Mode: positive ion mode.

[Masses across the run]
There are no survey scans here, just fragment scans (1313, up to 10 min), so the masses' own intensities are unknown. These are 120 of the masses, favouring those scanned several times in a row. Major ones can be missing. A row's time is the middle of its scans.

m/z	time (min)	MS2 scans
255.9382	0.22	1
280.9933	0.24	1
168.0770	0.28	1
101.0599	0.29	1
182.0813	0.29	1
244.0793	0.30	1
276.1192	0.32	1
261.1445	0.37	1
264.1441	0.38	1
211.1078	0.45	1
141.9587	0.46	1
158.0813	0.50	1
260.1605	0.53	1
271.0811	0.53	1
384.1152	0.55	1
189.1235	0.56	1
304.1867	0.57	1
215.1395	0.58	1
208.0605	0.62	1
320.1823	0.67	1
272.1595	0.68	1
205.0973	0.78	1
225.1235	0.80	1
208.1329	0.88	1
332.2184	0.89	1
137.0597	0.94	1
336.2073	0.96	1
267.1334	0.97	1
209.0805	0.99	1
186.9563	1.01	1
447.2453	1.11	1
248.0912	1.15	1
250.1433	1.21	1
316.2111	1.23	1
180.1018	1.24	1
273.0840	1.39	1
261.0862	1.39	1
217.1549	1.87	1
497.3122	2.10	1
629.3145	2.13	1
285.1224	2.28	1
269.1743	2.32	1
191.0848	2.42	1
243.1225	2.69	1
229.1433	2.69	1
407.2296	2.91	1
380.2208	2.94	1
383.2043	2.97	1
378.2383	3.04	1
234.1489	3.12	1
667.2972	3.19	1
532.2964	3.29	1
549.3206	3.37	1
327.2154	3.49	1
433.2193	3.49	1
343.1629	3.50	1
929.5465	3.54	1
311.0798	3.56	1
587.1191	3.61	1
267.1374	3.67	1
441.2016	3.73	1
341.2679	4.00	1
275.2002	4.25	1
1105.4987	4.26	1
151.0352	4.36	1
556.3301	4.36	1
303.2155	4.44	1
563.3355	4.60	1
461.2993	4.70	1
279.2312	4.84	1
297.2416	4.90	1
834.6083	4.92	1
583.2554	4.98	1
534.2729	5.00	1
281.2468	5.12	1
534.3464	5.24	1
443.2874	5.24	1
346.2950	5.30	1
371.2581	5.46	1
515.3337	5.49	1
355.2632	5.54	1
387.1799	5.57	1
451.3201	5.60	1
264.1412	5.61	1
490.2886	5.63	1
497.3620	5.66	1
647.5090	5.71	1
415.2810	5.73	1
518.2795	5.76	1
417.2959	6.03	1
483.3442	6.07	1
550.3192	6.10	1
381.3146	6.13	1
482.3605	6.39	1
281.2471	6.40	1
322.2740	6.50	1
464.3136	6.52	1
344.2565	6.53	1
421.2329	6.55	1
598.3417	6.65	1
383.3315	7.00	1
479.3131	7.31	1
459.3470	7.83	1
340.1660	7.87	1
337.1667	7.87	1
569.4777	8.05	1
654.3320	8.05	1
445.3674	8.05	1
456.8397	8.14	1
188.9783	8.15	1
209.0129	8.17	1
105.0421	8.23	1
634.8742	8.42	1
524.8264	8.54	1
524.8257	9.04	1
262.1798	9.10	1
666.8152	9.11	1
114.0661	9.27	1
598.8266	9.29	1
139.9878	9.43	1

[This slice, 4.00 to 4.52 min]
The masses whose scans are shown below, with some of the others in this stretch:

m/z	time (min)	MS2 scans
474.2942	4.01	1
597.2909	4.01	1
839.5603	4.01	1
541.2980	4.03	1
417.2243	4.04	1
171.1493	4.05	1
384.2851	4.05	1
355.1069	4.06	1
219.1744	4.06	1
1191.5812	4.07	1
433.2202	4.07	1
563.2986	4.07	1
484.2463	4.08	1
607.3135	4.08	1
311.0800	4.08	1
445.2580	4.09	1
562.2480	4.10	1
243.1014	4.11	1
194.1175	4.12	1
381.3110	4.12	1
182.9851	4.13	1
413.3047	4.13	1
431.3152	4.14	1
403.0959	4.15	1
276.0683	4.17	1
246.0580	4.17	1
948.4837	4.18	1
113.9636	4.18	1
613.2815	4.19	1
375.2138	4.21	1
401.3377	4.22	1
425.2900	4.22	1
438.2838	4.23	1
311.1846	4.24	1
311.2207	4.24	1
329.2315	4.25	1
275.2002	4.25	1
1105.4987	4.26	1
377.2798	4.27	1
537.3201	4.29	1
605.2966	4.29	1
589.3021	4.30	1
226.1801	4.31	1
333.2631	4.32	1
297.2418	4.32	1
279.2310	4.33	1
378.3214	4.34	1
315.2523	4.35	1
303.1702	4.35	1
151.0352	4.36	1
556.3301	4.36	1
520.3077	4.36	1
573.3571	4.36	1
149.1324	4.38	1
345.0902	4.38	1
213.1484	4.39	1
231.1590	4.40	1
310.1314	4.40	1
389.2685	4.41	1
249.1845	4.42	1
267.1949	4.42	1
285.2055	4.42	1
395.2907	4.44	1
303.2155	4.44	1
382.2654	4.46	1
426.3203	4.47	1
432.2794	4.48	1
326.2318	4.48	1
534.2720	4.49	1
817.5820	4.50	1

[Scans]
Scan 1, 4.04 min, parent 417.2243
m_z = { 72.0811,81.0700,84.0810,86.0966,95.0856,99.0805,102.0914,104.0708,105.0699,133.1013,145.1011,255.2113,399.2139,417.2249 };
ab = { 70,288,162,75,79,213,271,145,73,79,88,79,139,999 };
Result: Candidate ion formulas, none certain: C19H33N2O8+ 0.19. Mass differences fit H2O to 399.2139. By mass alone: 145.1011 C11H13+, 133.1013 C10H13+, 105.0699 C8H9+, 104.0708 C4H10NO2+, 102.0914 C5H12NO+, 99.0805 C6H11O+, 95.0856 C7H11+, 86.0966 C5H12N+, 84.0810 C5H10N+, 81.0700 C6H9+, 72.0811 C4H10N+. Often a marker: 86.0966 (leucine or isoleucine immonium), 84.0810 (lysine or pipecolate immonium); isomers are possible.

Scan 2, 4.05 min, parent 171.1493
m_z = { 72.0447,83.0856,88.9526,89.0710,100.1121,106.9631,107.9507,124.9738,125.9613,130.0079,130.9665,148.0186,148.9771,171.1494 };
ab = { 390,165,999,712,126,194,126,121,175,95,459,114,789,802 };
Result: Ion C9H19N2O+, likely [M+H]+ of C9H18N2O; structure open. Some main peaks are unassigned, so the spectrum may be mixed.

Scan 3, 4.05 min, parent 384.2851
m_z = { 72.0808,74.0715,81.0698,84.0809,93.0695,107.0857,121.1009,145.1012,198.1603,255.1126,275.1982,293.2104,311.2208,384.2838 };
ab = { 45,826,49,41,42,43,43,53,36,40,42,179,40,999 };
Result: Best ion formula, uncertain: C20H38N3O4+. (p = 0.76).
Peak formulas, by exact mass:
- 384.2838 C20H38N3O4+ (precursor)
- 293.2104 C18H29O3+ loss of C2H9N3O
- 198.1603 C10H20N3O+
- 145.1012 C11H13+
- 121.1009 C9H13+
- 107.0857 C8H11+
- 93.0695 C7H9+
- 84.0809 C5H10N+
- 81.0698 C6H9+
- 72.0808 C4H10N+

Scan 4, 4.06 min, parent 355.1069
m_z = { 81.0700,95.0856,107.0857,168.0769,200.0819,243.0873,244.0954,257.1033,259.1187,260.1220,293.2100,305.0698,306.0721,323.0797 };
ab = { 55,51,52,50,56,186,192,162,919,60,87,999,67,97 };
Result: Ion C14H19N4O5S+, likely [M+H]+ of C14H18N4O5S; structure open. (p = 0.83).
Peak formulas, by exact mass:
- 323.0797 C13H15N4O4S+ loss of CH4O
- 305.0698 C13H13N4O3S+
- 259.1187 C13H15N4O2+ loss of CH4O3S
- 257.1033 C13H13N4O2+
- 244.0954 C12H12N4O2+•
- 243.0873 C12H11N4O2+
- 200.0819 C11H10N3O+
- 168.0769 C7H10N3O2+
- 107.0857 C8H11+
- 95.0856 C7H11+
- 81.0700 C6H9+

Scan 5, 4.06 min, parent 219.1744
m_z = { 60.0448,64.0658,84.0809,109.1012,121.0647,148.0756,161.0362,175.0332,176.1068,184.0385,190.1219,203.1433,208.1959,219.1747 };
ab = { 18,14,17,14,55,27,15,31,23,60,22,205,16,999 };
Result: Best ion formula, uncertain: C15H23O+. (p = 0.82).
Peak formulas, by exact mass:
- 219.1747 C15H23O+ (precursor)
- 203.1433 C14H19O+ loss of CH4
- 121.0647 C8H9O+ loss of C7H14
- 109.1012 C8H13+

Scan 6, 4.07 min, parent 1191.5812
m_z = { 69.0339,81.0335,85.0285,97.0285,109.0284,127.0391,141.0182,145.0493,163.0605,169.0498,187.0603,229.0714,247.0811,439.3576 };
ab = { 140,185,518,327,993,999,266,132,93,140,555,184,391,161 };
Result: Ion C57H91O26+, likely [M+H]+ of C57H90O26; structure open. (p = 0.93). Likely class: Organooxygen compounds.
Peak formulas, by exact mass:
- 439.3576 C30H47O2+
- 247.0811 C10H15O7+
- 229.0714 C10H13O6+
- 187.0603 C8H11O5+
- 169.0498 C8H9O4+
- 163.0605 C6H11O5+
- 145.0493 C6H9O4+
- 141.0182 C6H5O4+
- 127.0391 C6H7O3+
- 109.0284 C6H5O2+
- 97.0285 C5H5O2+
- 85.0285 C4H5O2+
- 81.0335 C5H5O+
- 69.0339 C4H5O+
Structure candidates for C57H90O26 [M+H]+, most likely first:
- CC(=O)OCC1OC(OC2C(O)COC(OC3C(O)C(C)(C)CC4C5=CCC6C7(C)CCC(OC8OC(C(=O)O)C(O)C(O)C8OC8OC(CO)C(O)C(O)C8O)C(C)(CO)C7CCC6(C)C5(C)CCC43C)C2O)C(O)C(OC(C)=O)C1O (in silico): 7%
- CC(=O)OCC1OC(OC2C(O)COC(OC3C(O)C(C)(C)CC4C5=CCC6C7(C)CCC(OC8OC(C(=O)O)C(O)C(O)C8OC8OC(CO)C(O)C(O)C8O)C(C)(CO)C7CCC6(C)C5(C)CCC43C)C2O)C(O)C(O)C1OC(C)=O (in silico): 6%
- other: 87%

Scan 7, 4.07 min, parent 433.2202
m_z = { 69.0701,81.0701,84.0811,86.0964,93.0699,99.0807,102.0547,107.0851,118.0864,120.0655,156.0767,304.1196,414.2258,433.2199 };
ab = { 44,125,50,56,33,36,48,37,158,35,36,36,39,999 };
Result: By mass alone: 156.0767 C6H10N3O2+, 120.0655 C4H10NO3+, 118.0864 C5H12NO2+, 107.0851 C8H11+, 102.0547 C4H8NO2+, 99.0807 C6H11O+, 93.0699 C7H9+, 86.0964 C5H12N+, 84.0811 C5H10N+, 81.0701 C6H9+, 69.0701 C5H9+. Often a marker: 86.0964 (leucine or isoleucine immonium), 84.0811 (lysine or pipecolate immonium); isomers are possible.

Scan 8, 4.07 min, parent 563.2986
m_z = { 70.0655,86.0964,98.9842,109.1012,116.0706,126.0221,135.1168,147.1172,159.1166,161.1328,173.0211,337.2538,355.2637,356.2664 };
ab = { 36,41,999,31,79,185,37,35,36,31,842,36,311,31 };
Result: Best ion formula, uncertain: C27H48O10P+. (p = 0.53).
Peak formulas, by exact mass:
- 355.2637 C24H35O2+
- 173.0211 C3H10O6P+
- 98.9842 H4O4P+

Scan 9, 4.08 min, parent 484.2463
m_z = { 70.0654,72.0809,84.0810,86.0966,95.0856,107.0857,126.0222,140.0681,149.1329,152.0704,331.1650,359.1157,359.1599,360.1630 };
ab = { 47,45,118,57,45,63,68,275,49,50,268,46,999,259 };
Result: Best ion formula, uncertain: C27H30N7O2+. (p = 0.53).
Peak formulas, by exact mass:
- 359.1599 C20H19N6O+
- 152.0704 C8H10NO2+
- 149.1329 C11H17+
- 107.0857 C8H11+
- 95.0856 C7H11+
- 86.0966 C5H12N+
- 84.0810 C5H10N+
- 72.0809 C4H10N+
- 70.0654 C4H8N+

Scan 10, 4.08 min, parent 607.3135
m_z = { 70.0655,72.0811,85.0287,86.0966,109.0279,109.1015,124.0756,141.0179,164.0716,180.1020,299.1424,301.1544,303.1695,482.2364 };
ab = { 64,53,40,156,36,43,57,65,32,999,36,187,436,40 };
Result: Ion C33H43N4O7+, likely [M+H]+ of C33H42N4O7; structure open. (p = 0.85). Likely class: Tetrapyrroles and derivatives.
Peak formulas, by exact mass:
- 303.1695 C17H23N2O3+
- 301.1544 C17H21N2O3+
- 180.1020 C10H14NO2+
- 141.0179 C6H5O4+
- 124.0756 C7H10NO+
- 109.1015 C8H13+
- 86.0966 C5H12N+
- 72.0811 C4H10N+
- 70.0655 C4H8N+

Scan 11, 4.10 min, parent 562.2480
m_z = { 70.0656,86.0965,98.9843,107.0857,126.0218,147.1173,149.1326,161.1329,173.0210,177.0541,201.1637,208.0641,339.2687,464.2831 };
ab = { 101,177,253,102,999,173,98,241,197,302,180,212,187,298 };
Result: By mass alone: 161.1329 C12H17+, 149.1326 C11H17+, 147.1173 C11H15+, 107.0857 C8H11+, 86.0965 C5H12N+, 70.0656 C4H8N+.

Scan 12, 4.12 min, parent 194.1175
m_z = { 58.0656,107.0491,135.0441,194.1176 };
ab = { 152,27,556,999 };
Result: Tentatively (4-carboxyphenyl)methyl-trimethylazanium, C[N+](C)(C)Cc1ccc(C(=O)O)cc1 (C11H16NO2, [M]+). (p = 0.58).
Peak formulas, by exact mass:
- 194.1176 C11H16NO2+ (precursor)
- 135.0441 C8H7O2+ loss of C3H9N
- 107.0491 C7H7O+ loss of C4H9NO
- 58.0656 C3H8N+
Structure candidates for C11H16NO2 [M]+, most likely first:
- (4-carboxyphenyl)methyl-trimethylazanium, C[N+](C)(C)Cc1ccc(C(=O)O)cc1: 58%
- (3-carboxyphenyl)methyl-trimethylazanium, C[N+](C)(C)Cc1cccc(C(=O)O)c1: 6%
- other: 36%

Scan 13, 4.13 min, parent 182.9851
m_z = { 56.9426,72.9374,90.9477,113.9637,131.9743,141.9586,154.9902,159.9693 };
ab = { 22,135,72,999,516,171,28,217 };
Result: Likely inorganic or metal-containing ion. (p = 0.80)

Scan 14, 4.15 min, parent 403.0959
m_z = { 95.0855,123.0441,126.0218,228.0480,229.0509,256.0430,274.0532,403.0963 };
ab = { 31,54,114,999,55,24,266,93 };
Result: Best ion formula, uncertain: C19H19N2O6S+. (p = 0.72).
Peak formulas, by exact mass:
- 403.0963 C19H19N2O6S+ (precursor)
- 274.0532 C14H12NO3S+
- 228.0480 C13H10NOS+
- 126.0218 C2H8NO3S+
- 123.0441 C7H7O2+

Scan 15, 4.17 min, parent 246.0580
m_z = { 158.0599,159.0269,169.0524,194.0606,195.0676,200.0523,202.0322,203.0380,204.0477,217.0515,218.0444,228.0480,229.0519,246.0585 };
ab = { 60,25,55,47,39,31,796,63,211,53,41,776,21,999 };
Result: Ion C13H12NO2S+, likely [M+H]+ of C13H11NO2S; structure open. (p = 0.86).
Peak formulas, by exact mass:
- 246.0585 C13H12NO2S+ (precursor)
- 228.0480 C13H10NOS+ loss of H2O
- 204.0477 C11H10NOS+ loss of C2H2O
- 202.0322 C11H8NOS+ loss of C2H4O
- 194.0606 C13H8NO+
- 158.0599 C10H8NO+ loss of C3H4OS

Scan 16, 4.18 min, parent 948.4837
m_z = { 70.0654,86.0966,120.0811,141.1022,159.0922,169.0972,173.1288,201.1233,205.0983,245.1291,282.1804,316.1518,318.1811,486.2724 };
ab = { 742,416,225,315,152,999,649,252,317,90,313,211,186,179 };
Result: Ion C47H66N9O12+, likely [M+H]+ of C47H65N9O12; structure open. (p = 0.85).
Peak formulas, by exact mass:
- 318.1811 C17H24N3O3+
- 282.1804 C14H24N3O3+
- 245.1291 C14H17N2O2+
- 205.0983 C11H13N2O2+
- 201.1233 C9H17N2O3+
- 173.1288 C8H17N2O2+
- 169.0972 C8H13N2O2+
- 159.0922 C10H11N2+
- 141.1022 C7H13N2O+
- 120.0811 C8H10N+
- 86.0966 C5H12N+
- 70.0654 C4H8N+

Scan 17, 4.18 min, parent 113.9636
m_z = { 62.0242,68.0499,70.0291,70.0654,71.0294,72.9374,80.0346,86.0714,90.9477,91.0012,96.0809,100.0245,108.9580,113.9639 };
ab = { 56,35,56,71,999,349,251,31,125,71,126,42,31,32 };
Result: Reads as iron adduct ion (FeC2H4NO+). A better scan would help confirm this. (p = 0.95)

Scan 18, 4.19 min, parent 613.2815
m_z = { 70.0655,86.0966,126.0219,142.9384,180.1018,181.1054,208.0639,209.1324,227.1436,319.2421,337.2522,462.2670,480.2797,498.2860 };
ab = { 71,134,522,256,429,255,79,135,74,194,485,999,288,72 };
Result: Tentatively 3-Sulfocholyltaurine, CC(CCC(=O)NCCS(=O)(=O)O)C1CCC2C3C(O)CC4CC(OS(=O)(=O)O)CCC4(C)C3CC(O)C12C or a related isomer (C26H45NO10S2, [M+NH4]+). (p = 0.51). Likely class: Steroids and steroid derivatives.
Peak formulas, by exact mass:
- 227.1436 C16H19O+
- 208.0639 C7H14NO4S+
- 181.1054 C11H17S+
- 180.1018 C10H14NO2+
- 126.0219 C2H8NO3S+
- 86.0966 C5H12N+
- 70.0655 C4H8N+
Structure candidates for C26H45NO10S2 [M+NH4]+, most likely first:
- 3-Sulfocholyltaurine, CC(CCC(=O)NCCS(=O)(=O)O)C1CCC2C3C(O)CC4CC(OS(=O)(=O)O)CCC4(C)C3CC(O)C12C: 13%
- CC(CCC(=O)NCCS(=O)(=O)O)C1CCC2C3C(OS(=O)(=O)O)CC4CC(O)CCC4(C)C3CC(O)C12C: 6%
- CC(CCC(=O)NCCS(=O)(=O)O)C1CCC2C3C(OS(=O)(=O)O)C(O)C4CC(O)CCC4(C)C3CCC12C: 4%
- other: 77%

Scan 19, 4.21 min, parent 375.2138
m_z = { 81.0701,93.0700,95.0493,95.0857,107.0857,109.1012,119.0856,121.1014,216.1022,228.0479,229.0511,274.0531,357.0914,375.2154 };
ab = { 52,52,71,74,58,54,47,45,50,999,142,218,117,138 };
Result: Composition C20H32NaO5+; not identified further. A better scan would help confirm this. Some main peaks are unassigned, so the spectrum may be mixed.

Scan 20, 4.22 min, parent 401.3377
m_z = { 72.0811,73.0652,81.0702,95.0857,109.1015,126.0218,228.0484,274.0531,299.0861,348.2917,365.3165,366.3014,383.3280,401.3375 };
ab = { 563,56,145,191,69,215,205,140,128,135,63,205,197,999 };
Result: Best ion formula, uncertain: C22H45N2O4+. (p = 0.87).
Peak formulas, by exact mass:
- 401.3375 C22H45N2O4+ (precursor)
- 383.3280 C22H43N2O3+ loss of H2O
- 366.3014 C22H40NO3+ loss of H2O + NH3
- 365.3165 C22H41N2O2+ loss of 2 H2O
- 109.1015 C8H13+
- 95.0857 C7H11+
- 81.0702 C6H9+
- 73.0652 C4H9O+
- 72.0811 C4H10N+
Structure candidates for C22H41NO4 [M+NH4]+, most likely first:
- CCCCCCCCC=CCCCCCCCC(=O)NC(CO)C(=O)OC: 9%
- other: 91%

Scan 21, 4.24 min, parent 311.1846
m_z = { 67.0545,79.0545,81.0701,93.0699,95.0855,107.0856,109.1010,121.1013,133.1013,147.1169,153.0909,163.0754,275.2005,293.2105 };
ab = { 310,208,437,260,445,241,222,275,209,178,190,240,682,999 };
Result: Best ion formula, uncertain: C17H27O5+. (p = 0.78).
Peak formulas, by exact mass:
- 163.0754 C10H11O2+
- 153.0909 C9H13O2+
- 147.1169 C11H15+
- 133.1013 C10H13+
- 121.1013 C9H13+
- 109.1010 C8H13+
- 107.0856 C8H11+
- 95.0855 C7H11+
- 93.0699 C7H9+
- 81.0701 C6H9+
- 79.0545 C6H7+
- 67.0545 C5H7+

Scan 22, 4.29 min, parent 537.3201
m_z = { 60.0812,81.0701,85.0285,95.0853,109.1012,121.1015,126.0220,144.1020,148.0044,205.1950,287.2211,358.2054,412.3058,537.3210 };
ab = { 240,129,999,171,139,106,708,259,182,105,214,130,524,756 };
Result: Ion C25H49N2O8S+, likely [M+H]+ of C25H48N2O8S; structure open. (p = 0.97). Likely class: Fatty Acyls.
Peak formulas, by exact mass:
- 537.3210 C25H49N2O8S+ (precursor)
- 412.3058 C23H42NO5+
- 358.2054 C18H32NO4S+
- 287.2211 C16H31O4+
- 205.1950 C15H25+
- 144.1020 C7H14NO2+
- 126.0220 C2H8NO3S+
- 121.1015 C9H13+
- 109.1012 C8H13+
- 95.0853 C7H11+
- 85.0285 C4H5O2+
- 81.0701 C6H9+
- 60.0812 C3H10N+
Structure candidates for C25H48N2O8S [M+H]+, most likely first:
- C[N+](C)(C)CC(CC(=O)[O-])OC(=O)CCCCCCCCCCCCCCC(=O)NCCS(=O)(=O)O (in silico): 21%
- other: 79%

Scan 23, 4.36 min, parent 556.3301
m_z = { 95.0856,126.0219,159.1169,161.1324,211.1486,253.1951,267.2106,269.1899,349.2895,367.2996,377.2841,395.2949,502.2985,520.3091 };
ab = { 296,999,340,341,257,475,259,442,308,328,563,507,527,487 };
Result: Ion C29H50NO7S+, likely [M+H]+ of C29H49NO7S; structure open. (p = 0.85). Likely class: Steroids and steroid derivatives.
Peak formulas, by exact mass:
- 520.3091 C29H46NO5S+ loss of 2 H2O
- 502.2985 C29H44NO4S+ loss of 3 H2O
- 395.2949 C27H39O2+
- 377.2841 C27H37O+
- 367.2996 C26H39O+
- 349.2895 C26H37+
- 269.1899 C19H25O+
- 267.2106 C20H27+
- 253.1951 C19H25+
- 211.1486 C16H19+
- 161.1324 C12H17+
- 159.1169 C12H15+
- 126.0219 C2H8NO3S+
- 95.0856 C7H11+

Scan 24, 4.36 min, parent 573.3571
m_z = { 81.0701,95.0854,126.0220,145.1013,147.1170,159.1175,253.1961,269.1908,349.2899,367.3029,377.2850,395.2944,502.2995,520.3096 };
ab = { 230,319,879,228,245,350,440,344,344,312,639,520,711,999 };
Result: Comes out with scan 23, and together they fit one molecule, C29H49NO7S, as [M+H]+ there and [M+NH4]+ here. The ion is then C29H53N2O7S+.
Peak formulas, by exact mass:
- 520.3096 C29H46NO5S+ loss of 2 H2O + NH3
- 502.2995 C29H44NO4S+
- 367.3029 C23H43OS+
- 269.1908 C19H25O+
- 253.1961 C19H25+
- 159.1175 C12H15+
- 147.1170 C11H15+
- 145.1013 C11H13+
- 126.0220 C2H8NO3S+
- 95.0854 C7H11+
- 81.0701 C6H9+

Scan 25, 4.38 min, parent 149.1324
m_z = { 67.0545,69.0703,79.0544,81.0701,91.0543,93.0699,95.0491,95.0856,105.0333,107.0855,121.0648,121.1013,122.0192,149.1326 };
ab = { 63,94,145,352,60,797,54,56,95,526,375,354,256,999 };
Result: Composition C11H17+; not identified further. (p = 1.00).
Peak formulas, by exact mass:
- 149.1326 C11H17+ (precursor)
- 121.1013 C9H13+ loss of C2H4
- 107.0855 C8H11+ loss of C3H6
- 95.0856 C7H11+ loss of C4H6
- 93.0699 C7H9+ loss of C4H8
- 91.0543 C7H7+ loss of C4H10
- 81.0701 C6H9+ loss of C5H8
- 79.0544 C6H7+ loss of C5H10
- 69.0703 C5H9+ loss of C6H8
- 67.0545 C5H7+ loss of C6H10

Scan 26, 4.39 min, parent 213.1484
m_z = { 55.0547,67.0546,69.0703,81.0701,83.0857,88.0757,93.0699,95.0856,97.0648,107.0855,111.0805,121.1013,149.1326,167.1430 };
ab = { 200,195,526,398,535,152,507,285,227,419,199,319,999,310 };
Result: [M+H-H2O]+, C12H22O4, O=C(O)CCCCCCCCCCC(=O)O, Dodecanedioic acid [level 2] Shorthand FA 12:1;O2. Chain isomers are possible. Compound class: Lipids and lipid-like molecules > Fatty Acyls.
Peak formulas, by exact mass:
- 167.1430 C11H19O+ loss of CH2O2
- 149.1326 C11H17+ loss of CH2O2 + H2O
- 121.1013 C9H13+ loss of C3H8O3
- 111.0805 C7H11O+
- 107.0855 C8H11+
- 97.0648 C6H9O+
- 95.0856 C7H11+
- 93.0699 C7H9+
- 83.0857 C6H11+
- 81.0701 C6H9+
- 69.0703 C5H9+
- 67.0546 C5H7+
- 55.0547 C4H7+

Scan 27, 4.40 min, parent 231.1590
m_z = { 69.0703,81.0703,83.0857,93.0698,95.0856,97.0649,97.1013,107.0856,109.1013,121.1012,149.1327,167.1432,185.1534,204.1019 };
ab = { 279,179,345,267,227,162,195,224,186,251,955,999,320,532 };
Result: Comes out with scan 26, and the two masses fit one molecule, C12H22O4, as [M+H-H2O]+ there and [M+H]+ here. That would make the ion C12H23O4+.
Peak formulas, by exact mass:
- 185.1534 C11H21O2+ loss of CH2O2
- 167.1432 C11H19O+ loss of CH2O2 + H2O
- 149.1327 C11H17+
- 121.1012 C9H13+
- 109.1013 C8H13+
- 107.0856 C8H11+
- 97.1013 C7H13+
- 97.0649 C6H9O+
- 95.0856 C7H11+
- 93.0698 C7H9+
- 83.0857 C6H11+
- 81.0703 C6H9+
- 69.0703 C5H9+
Structure candidates for C12H22O4 [M+H]+, most likely first:
- Dodecanedioic acid, O=C(O)CCCCCCCCCCC(=O)O: 39%
- other: 61%

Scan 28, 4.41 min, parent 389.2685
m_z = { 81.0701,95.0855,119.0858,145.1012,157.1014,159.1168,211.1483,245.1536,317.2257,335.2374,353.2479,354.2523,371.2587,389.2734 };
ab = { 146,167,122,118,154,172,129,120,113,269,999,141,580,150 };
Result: C24H40O6, seen as [M+H-2H2O]+. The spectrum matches 3alpha,6beta,7beta,12alpha-Tetrahydroxy-5beta-cholan-24-oic Acid, CC(CCC(=O)O)C1CCC2C3C(O)C(O)C4CC(O)CCC4(C)C3CC(O)C12C (MSI level 2). Ambiguous: 1beta-Hydroxycholic acid (CC(CCC(=O)O)C1CCC2C3C(O)CC4CC(O)CC(O)C4(C)C3CC(O)C12C) fits too. Belongs to Steroids and steroid derivatives.
Peak formulas, by exact mass:
- 389.2734 C24H37O4+ (precursor)
- 371.2587 C24H35O3+ loss of H2O
- 353.2479 C24H33O2+ loss of 2 H2O
- 335.2374 C24H31O+ loss of 3 H2O
- 317.2257 C24H29+
- 245.1536 C16H21O2+
- 211.1483 C16H19+
- 159.1168 C12H15+
- 157.1014 C12H13+
- 145.1012 C11H13+
- 119.0858 C9H11+
- 95.0855 C7H11+

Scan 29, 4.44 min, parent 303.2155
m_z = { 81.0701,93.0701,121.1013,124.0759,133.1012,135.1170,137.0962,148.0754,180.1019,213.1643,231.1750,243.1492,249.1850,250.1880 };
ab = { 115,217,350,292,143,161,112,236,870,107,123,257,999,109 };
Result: Ion C16H31O5+, likely [M+H]+ of C16H30O5; structure open. (p = 0.94). Likely class: Fatty Acyls.
Peak formulas, by exact mass:
- 249.1850 C16H25O2+ loss of 3 H2O
- 231.1750 C16H23O+
- 213.1643 C16H21+
- 137.0962 C9H13O+
- 135.1170 C10H15+
- 133.1012 C10H13+
- 121.1013 C9H13+
- 93.0701 C7H9+
- 81.0701 C6H9+

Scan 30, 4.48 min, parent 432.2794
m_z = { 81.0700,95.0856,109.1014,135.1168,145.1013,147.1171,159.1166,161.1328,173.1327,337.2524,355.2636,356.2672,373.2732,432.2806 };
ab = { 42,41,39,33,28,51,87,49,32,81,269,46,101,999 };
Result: Tentatively cholic acid, CC(CCC(=O)O)C1CCC2C3C(O)CC4CC(O)CCC4(C)C3CC(O)C12C or a related isomer (C24H40O5, [M+Na]+). What was isolated is the M+1 isotope of that ion. (p = 0.54)

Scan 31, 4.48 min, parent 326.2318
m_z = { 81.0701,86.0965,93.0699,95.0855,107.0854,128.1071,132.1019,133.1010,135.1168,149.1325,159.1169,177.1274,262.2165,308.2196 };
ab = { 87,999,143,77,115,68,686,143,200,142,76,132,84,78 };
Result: Ion C18H32NO4+, likely [M+H]+ of C18H31NO4; structure open. (p = 0.70). Likely class: Carboxylic acids and derivatives.
Peak formulas, by exact mass:
- 262.2165 C17H28NO+ loss of CH2O2 + H2O
- 177.1274 C12H17O+
- 159.1169 C12H15+
- 149.1325 C11H17+
- 135.1168 C10H15+
- 133.1010 C10H13+
- 132.1019 C6H14NO2+
- 128.1071 C7H14NO+
- 107.0854 C8H11+
- 95.0855 C7H11+
- 93.0699 C7H9+
- 86.0965 C5H12N+
- 81.0701 C6H9+
Structure candidates for C18H31NO4 [M+H]+, most likely first:
- N-<9,10-dihydrojasmonoyl>-(S)-isoleucine, CCCCCC1C(=O)CCC1CC(=O)NC(C(=O)O)C(C)CC: 21%
- other: 79%

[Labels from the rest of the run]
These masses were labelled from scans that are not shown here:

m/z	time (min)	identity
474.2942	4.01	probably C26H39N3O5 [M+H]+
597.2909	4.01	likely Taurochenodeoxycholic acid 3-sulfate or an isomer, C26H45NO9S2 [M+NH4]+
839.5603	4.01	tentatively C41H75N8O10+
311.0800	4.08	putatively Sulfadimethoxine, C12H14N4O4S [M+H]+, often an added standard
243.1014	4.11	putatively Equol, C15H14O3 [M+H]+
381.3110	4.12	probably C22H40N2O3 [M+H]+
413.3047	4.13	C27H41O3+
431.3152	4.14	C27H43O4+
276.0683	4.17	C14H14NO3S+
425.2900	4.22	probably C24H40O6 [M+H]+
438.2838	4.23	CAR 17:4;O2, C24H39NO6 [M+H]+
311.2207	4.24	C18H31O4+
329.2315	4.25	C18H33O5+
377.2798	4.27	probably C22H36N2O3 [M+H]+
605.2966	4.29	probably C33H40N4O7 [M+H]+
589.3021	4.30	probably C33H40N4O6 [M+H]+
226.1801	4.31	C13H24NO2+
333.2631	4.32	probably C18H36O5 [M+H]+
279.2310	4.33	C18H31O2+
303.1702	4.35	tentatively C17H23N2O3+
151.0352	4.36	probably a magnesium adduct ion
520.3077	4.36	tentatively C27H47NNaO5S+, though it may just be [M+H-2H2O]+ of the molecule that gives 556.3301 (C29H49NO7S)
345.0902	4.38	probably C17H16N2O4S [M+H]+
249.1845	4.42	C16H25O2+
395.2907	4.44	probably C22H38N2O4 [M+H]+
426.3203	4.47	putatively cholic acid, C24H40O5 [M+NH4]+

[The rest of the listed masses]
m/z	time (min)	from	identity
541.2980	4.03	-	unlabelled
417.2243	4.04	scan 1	unlabelled
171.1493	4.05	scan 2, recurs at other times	probably C9H18N2O [M+H]+ (the spectrum may be mixed) (perhaps background, or a peak's tail)
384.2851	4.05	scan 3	tentatively C20H38N3O4+
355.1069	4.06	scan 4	probably C14H18N4O5S [M+H]+
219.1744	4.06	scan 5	tentatively C15H23O+
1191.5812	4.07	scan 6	probably C57H90O26 [M+H]+
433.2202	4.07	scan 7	unlabelled
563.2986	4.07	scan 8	tentatively C27H48O10P+
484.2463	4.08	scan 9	tentatively C27H30N7O2+
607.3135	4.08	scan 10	probably C33H42N4O7 [M+H]+
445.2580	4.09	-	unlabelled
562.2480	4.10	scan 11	unlabelled
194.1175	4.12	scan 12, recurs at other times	tentatively (4-carboxyphenyl)methyl-trimethylazanium, C11H16NO2 [M]+, usually a lab contaminant (perhaps background, or a peak's tail)
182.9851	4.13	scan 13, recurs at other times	probably an inorganic or metal-containing ion (perhaps background, or a peak's tail)
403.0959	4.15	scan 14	tentatively C19H19N2O6S+
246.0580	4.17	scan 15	probably C13H11NO2S [M+H]+
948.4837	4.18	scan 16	probably C47H65N9O12 [M+H]+
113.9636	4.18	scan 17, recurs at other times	probably an iron adduct ion (perhaps background, or a peak's tail)
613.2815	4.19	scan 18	tentatively 3-Sulfocholyltaurine or an isomer, C26H45NO10S2 [M+NH4]+
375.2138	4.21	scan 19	probably C20H32NaO5+ (the spectrum may be mixed)
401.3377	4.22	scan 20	tentatively C22H45N2O4+
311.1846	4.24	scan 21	tentatively C17H27O5+
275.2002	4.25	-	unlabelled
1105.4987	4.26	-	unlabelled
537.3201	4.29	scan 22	probably C25H48N2O8S [M+H]+
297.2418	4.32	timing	probably [M+H-2H2O]+ of the molecule that gives 333.2631 (C18H36O5)
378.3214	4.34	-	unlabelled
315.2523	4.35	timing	probably [M+H-H2O]+ of the molecule that gives 333.2631 (C18H36O5)
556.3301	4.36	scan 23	probably C29H49NO7S [M+H]+
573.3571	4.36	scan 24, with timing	probably [M+NH4]+ of the molecule that gives 556.3301 (C29H49NO7S)
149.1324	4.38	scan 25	C11H17+
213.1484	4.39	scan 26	putatively Dodecanedioic acid or an isomer, C12H22O4 [M+H-H2O]+
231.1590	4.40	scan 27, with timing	probably [M+H]+ of the molecule that gives 213.1484 (putatively Dodecanedioic acid or an isomer)
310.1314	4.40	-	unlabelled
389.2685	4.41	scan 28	putatively 3alpha,6beta,7beta,12alpha-Tetrahydroxy-5beta-cholan-24-oic Acid or an isomer, C24H40O6 [M+H-2H2O]+
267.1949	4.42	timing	probably [M+H-2H2O]+ of the molecule that gives 303.2155 (C16H30O5)
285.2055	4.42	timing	probably [M+H-H2O]+ of the molecule that gives 303.2155 (C16H30O5)
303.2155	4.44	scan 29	probably C16H30O5 [M+H]+
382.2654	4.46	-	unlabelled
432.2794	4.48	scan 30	perhaps an isotope peak of C24H40NaO5+
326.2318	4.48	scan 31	probably C18H31NO4 [M+H]+
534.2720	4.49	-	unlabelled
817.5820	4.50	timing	probably [2M+H]+ of the molecule that gives 426.3203 (putatively cholic acid)

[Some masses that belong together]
- At 4.32 min, 3 masses probably come from one molecule, C18H36O5: 333.2631 [M+H]+, 315.2523 [M+H-H2O]+ and 297.2418 [M+H-2H2O]+.
- At 4.36 min, 2 masses probably come from one molecule, C29H49NO7S: 556.3301 [M+H]+ and 573.3571 [M+NH4]+.
- At 4.39 min, 2 masses probably come from one molecule, putatively Dodecanedioic acid or an isomer (C12H22O4): 213.1484 [M+H-H2O]+ and 231.1590 [M+H]+.
- At 4.44 min, 3 masses probably come from one molecule, C16H30O5: 303.2155 [M+H]+, 285.2055 [M+H-H2O]+ and 267.1949 [M+H-2H2O]+.
- At 4.47 min, 2 masses probably come from one molecule, putatively cholic acid (C24H40O5): 426.3203 [M+NH4]+ and 817.5820 [2M+H]+.